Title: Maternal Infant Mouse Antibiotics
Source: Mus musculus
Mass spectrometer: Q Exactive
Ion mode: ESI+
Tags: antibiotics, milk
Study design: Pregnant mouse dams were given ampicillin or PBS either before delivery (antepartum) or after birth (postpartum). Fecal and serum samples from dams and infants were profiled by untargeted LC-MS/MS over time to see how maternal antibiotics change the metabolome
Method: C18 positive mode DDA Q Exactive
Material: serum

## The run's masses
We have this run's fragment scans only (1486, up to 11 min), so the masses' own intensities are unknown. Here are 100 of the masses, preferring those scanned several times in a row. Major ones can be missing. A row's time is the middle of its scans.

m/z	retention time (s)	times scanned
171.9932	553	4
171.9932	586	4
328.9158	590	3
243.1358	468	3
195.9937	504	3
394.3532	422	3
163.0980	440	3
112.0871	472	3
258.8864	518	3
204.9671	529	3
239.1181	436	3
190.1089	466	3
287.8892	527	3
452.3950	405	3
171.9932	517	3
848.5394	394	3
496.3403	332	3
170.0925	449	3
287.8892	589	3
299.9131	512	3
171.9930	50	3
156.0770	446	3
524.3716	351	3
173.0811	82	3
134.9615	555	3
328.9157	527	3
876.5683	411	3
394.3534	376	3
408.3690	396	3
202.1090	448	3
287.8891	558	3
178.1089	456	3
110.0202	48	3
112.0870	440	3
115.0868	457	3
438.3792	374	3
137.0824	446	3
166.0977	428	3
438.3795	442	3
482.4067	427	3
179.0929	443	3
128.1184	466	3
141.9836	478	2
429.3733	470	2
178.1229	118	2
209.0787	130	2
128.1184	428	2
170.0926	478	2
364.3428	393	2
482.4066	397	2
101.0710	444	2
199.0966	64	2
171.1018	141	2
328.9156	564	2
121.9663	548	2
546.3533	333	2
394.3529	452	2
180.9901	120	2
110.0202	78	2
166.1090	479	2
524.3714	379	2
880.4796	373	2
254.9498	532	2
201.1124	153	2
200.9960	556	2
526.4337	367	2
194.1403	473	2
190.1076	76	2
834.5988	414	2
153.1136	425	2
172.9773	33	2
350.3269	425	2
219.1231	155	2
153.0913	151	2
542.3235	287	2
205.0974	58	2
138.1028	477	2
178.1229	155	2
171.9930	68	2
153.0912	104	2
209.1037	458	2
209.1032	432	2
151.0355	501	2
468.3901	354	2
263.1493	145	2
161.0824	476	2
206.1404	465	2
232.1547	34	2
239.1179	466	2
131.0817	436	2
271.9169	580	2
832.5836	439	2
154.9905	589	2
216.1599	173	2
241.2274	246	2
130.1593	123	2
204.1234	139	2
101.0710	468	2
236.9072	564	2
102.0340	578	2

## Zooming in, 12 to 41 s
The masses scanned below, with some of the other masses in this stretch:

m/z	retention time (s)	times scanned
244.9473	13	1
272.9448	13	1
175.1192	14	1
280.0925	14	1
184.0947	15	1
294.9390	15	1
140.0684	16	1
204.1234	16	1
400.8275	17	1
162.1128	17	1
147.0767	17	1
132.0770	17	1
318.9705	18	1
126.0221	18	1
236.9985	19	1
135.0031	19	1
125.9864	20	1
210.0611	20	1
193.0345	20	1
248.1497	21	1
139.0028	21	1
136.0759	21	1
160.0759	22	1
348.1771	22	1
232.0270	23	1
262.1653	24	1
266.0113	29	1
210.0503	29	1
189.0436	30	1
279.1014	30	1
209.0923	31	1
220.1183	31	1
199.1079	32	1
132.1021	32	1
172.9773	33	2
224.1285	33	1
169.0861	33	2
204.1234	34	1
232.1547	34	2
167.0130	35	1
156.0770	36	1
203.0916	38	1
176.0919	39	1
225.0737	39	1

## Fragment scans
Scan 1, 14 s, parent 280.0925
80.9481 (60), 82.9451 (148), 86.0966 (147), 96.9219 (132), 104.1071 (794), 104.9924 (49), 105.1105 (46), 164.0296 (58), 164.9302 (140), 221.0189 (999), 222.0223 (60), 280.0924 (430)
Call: [M+Na]+ of C8H20NO6P; best candidate, uncertain: Glycero-3-phosphocholine, C[N+](C)(C)CCOP(=O)([O-])OCC(O)CO. A better scan would help confirm this.
Peaks: 86.0966 = C5H12N+; 104.1071 = C5H14NO+; 221.0189 = C5H11NaO6P+; 280.0924 = C8H20NNaO6P+ precursor
Ranked candidates for C8H20NO6P [M+Na]+: Glycero-3-phosphocholine, C[N+](C)(C)CCOP(=O)([O-])OCC(O)CO: 0.52; beta-glycerylphosphocholine, C[N+](C)(C)CCOP(=O)([O-])OC(CO)CO: 0.06; something else: 0.42

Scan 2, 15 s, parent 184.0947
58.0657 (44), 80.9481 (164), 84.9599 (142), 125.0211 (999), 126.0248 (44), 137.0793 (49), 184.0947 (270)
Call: [M+Na]+ of C7H15NO3; best candidate, uncertain: Carnitine, C[N+](C)(C)CC(O)CC(=O)O. A better scan would help confirm this.
Peaks: 58.0657 = C3H8N+; 125.0211 = C4H6NaO3+; 184.0947 = C7H15NNaO3+ precursor
Ranked candidates for C7H16NO3 [M+Na]+: Carnitine, C[N+](C)(C)CC(O)CC(=O)O: 0.52; something else: 0.48

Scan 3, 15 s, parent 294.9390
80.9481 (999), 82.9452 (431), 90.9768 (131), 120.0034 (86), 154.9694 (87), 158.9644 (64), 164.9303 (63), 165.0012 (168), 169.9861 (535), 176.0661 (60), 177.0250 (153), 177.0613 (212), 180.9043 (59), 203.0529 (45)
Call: Reads as salt cluster ion. A better scan would help confirm this.

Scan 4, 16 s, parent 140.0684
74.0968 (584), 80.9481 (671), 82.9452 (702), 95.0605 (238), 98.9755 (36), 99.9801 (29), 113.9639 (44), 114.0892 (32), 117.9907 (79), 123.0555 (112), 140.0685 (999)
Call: Tentative composition C5H11NNaO2+. May be an in-source fragment. Some main peaks are unassigned, so the spectrum may be mixed.

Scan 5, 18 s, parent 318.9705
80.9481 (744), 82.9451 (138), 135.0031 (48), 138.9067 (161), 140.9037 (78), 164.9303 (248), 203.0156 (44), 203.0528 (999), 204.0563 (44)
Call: Reads as inorganic or metal-containing ion. A better scan would help confirm this.

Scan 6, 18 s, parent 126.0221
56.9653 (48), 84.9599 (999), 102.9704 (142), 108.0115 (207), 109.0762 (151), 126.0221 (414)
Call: Ion formula C2H8NO3S+; adduct and structure open. Some main peaks are unassigned, so the spectrum may be mixed.

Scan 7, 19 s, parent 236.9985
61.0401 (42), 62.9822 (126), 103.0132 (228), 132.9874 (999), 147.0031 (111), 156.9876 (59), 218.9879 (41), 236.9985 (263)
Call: Reads as inorganic or metal-containing ion.

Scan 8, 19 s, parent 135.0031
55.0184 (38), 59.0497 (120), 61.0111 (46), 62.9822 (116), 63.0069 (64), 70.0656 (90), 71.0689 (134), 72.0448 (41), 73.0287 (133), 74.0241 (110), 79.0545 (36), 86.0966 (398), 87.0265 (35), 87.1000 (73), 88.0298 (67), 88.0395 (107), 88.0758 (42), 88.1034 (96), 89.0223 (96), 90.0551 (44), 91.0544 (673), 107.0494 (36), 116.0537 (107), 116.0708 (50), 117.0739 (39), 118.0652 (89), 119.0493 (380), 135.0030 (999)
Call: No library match. No formula scored well.

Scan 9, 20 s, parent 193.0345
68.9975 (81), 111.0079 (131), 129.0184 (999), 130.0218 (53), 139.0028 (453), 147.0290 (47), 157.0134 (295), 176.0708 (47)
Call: [M+H]+, C6H8O7, O=C(O)CC(O)(CC(=O)O)C(=O)O, Citric acid [level 2].
Peaks: 68.9975 = C3HO2+; 111.0079 = C5H3O3+; 129.0184 = C5H5O4+; 147.0290 = C5H7O5+; 157.0134 = C6H5O5+

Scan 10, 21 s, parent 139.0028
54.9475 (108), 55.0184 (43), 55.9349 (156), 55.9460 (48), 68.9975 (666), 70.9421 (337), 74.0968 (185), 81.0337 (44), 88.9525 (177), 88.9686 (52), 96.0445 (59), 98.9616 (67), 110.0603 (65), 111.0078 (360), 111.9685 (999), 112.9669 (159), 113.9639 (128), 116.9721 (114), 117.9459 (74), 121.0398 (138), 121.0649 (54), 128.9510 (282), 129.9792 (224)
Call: Ion formula C6H3O4+; adduct and structure open. May be an in-source fragment. Some main peaks are unassigned, so the spectrum may be mixed.

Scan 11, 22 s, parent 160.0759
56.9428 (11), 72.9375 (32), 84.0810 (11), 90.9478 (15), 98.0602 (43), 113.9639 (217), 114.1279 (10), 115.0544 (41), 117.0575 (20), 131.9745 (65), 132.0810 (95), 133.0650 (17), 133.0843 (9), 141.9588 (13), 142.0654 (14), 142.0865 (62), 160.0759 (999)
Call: Ion formula C10H10NO+; adduct and structure open.

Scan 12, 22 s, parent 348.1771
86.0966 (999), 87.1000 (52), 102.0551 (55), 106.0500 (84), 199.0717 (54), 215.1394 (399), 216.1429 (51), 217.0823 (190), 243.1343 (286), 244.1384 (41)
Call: Tentatively Ile-Glu-Ser, CCC(C)C(N)C(=O)NC(CCC(=O)O)C(=O)NC(CO)C(=O)O or a related isomer (C14H25N3O7, [M+H]+).
Peaks: 86.0966 = C5H12N+; 102.0551 = C4H8NO2+; 106.0500 = C3H8NO3+; 199.0717 = C8H11N2O4+; 215.1394 = C10H19N2O3+; 217.0823 = C8H13N2O5+; 243.1343 = C11H19N2O4+

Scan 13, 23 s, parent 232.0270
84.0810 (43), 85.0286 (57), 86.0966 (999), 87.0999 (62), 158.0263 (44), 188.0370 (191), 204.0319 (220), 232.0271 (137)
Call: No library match. No formula scored well. Losses from the precursor: CO to 204.0319, CO2 to 188.0370. Small ions: 85.0286 C4H5O2+.

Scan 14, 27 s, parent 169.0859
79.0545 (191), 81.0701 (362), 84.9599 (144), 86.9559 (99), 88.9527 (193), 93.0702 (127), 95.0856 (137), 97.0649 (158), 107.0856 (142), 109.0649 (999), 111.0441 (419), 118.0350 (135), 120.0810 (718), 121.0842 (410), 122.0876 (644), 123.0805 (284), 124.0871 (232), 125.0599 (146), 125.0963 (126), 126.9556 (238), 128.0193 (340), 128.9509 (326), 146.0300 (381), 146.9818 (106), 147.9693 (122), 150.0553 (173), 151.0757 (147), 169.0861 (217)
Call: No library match. No formula scored well. Losses from the precursor: H2O to 151.0757, CH2O2 to 123.0805, C2H4O2 to 109.0649, C2H2O3 to 95.0856. Small ions: 151.0757 C9H11O2+, 125.0963 C8H13O+, 125.0599 C7H9O2+, 124.0871 C6H10N3+, 123.0805 C8H11O+, 120.0810 C8H10N+, 111.0441 C6H7O2+, 109.0649 C7H9O+, 107.0856 C8H11+, 97.0649 C6H9O+, 95.0856 C7H11+, 93.0702 C7H9+, 81.0701 C6H9+, 79.0545 C6H7+.

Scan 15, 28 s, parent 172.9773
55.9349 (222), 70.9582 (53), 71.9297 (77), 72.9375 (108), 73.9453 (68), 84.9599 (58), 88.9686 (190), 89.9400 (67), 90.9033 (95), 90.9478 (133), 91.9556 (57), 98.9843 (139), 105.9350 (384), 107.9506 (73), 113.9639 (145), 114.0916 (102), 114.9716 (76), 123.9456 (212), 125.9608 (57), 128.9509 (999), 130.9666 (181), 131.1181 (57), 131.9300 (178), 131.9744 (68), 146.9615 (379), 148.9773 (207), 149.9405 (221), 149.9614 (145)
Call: Reads as inorganic or metal-containing ion.

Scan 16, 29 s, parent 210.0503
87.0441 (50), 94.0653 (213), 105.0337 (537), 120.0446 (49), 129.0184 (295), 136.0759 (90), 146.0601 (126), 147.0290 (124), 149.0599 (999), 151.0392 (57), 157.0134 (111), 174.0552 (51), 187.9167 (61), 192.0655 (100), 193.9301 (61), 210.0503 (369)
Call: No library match. No formula scored well. Small ions: 147.0290 C5H7O5+, 129.0184 C5H5O4+.

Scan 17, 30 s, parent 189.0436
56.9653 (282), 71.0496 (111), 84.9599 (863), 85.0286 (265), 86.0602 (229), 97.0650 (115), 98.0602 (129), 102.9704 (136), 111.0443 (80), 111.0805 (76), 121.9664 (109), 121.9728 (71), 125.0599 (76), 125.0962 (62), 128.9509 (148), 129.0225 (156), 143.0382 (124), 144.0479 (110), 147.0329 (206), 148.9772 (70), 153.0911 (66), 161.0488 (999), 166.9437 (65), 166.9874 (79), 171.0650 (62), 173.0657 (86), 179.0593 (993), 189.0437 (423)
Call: Reads as calcium adduct ion (CaC6H13O4+).

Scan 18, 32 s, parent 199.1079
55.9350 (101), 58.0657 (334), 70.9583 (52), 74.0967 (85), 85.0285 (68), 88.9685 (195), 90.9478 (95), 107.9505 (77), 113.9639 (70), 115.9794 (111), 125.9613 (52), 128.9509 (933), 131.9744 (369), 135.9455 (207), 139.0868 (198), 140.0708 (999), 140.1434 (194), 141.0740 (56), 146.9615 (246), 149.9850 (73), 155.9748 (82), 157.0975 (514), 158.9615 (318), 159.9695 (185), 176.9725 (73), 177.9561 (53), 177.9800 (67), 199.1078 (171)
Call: Ion C9H15N2O3+, likely [M+H]+ of C9H14N2O3; structure open. Some main peaks are unassigned, so the spectrum may be mixed.

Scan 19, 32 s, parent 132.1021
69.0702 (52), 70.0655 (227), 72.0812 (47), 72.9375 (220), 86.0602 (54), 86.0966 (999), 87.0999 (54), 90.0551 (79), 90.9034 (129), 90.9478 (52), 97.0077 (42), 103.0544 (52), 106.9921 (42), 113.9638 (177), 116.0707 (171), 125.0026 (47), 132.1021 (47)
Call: Tentatively Leucine, CC(C)CC(N)C(=O)O or a related isomer (C6H13NO2, [M+H]+). Likely class: Carboxylic acids and derivatives.
Peaks: 69.0702 = C5H9+; 70.0655 = C4H8N+; 72.0812 = C4H10N+; 86.0602 = C4H8NO+; 86.0966 = C5H12N+; 90.0551 = C3H8NO2+; 116.0707 = C5H10NO2+; 132.1021 = C6H14NO2+ precursor

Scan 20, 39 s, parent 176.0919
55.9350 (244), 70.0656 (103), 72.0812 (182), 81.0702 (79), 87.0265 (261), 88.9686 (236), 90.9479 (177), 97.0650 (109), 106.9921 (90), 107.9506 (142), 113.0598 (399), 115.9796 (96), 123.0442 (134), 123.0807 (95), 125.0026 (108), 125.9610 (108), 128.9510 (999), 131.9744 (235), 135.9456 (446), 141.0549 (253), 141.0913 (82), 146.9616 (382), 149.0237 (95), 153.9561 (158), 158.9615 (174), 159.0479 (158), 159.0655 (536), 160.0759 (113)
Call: Ion C7H14NO4+, likely [M+NH4]+ of C7H10O4; structure open. Some main peaks are unassigned, so the spectrum may be mixed.

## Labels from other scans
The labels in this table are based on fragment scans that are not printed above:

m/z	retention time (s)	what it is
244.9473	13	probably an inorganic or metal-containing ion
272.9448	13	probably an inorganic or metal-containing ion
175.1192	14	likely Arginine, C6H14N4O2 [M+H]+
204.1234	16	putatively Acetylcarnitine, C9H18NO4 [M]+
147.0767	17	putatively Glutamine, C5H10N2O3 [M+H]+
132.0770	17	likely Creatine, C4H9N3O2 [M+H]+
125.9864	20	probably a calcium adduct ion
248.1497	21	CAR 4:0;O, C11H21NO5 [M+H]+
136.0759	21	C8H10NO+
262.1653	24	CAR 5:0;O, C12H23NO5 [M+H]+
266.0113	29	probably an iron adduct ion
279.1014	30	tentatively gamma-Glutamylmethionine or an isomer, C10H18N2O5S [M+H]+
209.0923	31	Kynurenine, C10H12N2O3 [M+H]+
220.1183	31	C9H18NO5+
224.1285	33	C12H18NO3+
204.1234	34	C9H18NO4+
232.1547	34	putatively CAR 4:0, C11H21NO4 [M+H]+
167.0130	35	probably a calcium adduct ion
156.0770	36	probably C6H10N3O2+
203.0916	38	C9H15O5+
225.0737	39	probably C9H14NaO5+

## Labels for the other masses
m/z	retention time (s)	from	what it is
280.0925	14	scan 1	tentatively Glycero-3-phosphocholine, C8H20NO6P [M+Na]+
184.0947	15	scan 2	tentatively Carnitine, C7H15NO3 [M+Na]+
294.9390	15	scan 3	probably a salt cluster ion
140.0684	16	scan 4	tentatively C5H11NNaO2+ (the spectrum may be mixed)
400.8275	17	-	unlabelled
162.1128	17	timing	probably [M+H]+ of the molecule that gives 184.0947 (tentatively Carnitine)
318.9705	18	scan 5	probably an inorganic or metal-containing ion
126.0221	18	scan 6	probably C2H8NO3S+ (the spectrum may be mixed)
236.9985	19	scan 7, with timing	probably [M+2Na-H]+ of the molecule that gives 193.0345 (putatively Citric acid)
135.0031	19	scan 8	unlabelled
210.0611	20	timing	probably [M+NH4]+ of the molecule that gives 193.0345 (putatively Citric acid)
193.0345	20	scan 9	putatively Citric acid, C6H8O7 [M+H]+
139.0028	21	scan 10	probably C6H3O4+ (the spectrum may be mixed)
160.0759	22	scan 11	probably C10H10NO+
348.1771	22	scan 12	tentatively Ile-Glu-Ser or an isomer, C14H25N3O7 [M+H]+
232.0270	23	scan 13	unlabelled
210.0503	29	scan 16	unlabelled
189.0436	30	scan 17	probably a calcium adduct ion
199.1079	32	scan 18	probably C9H14N2O3 [M+H]+ (the spectrum may be mixed)
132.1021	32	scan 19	tentatively Leucine or an isomer, C6H13NO2 [M+H]+
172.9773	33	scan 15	probably an inorganic or metal-containing ion
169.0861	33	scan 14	unlabelled
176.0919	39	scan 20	probably C7H10O4 [M+NH4]+ (the spectrum may be mixed)

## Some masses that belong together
- At 15 s, 2 masses probably come from one molecule, tentatively Carnitine (C7H15NO3): 184.0947 [M+Na]+ and 162.1128 [M+H]+.
- At 20 s, 3 masses probably come from one molecule, putatively Citric acid (C6H8O7): 193.0345 [M+H]+, 210.0611 [M+NH4]+ and 236.9985 [M+2Na-H]+.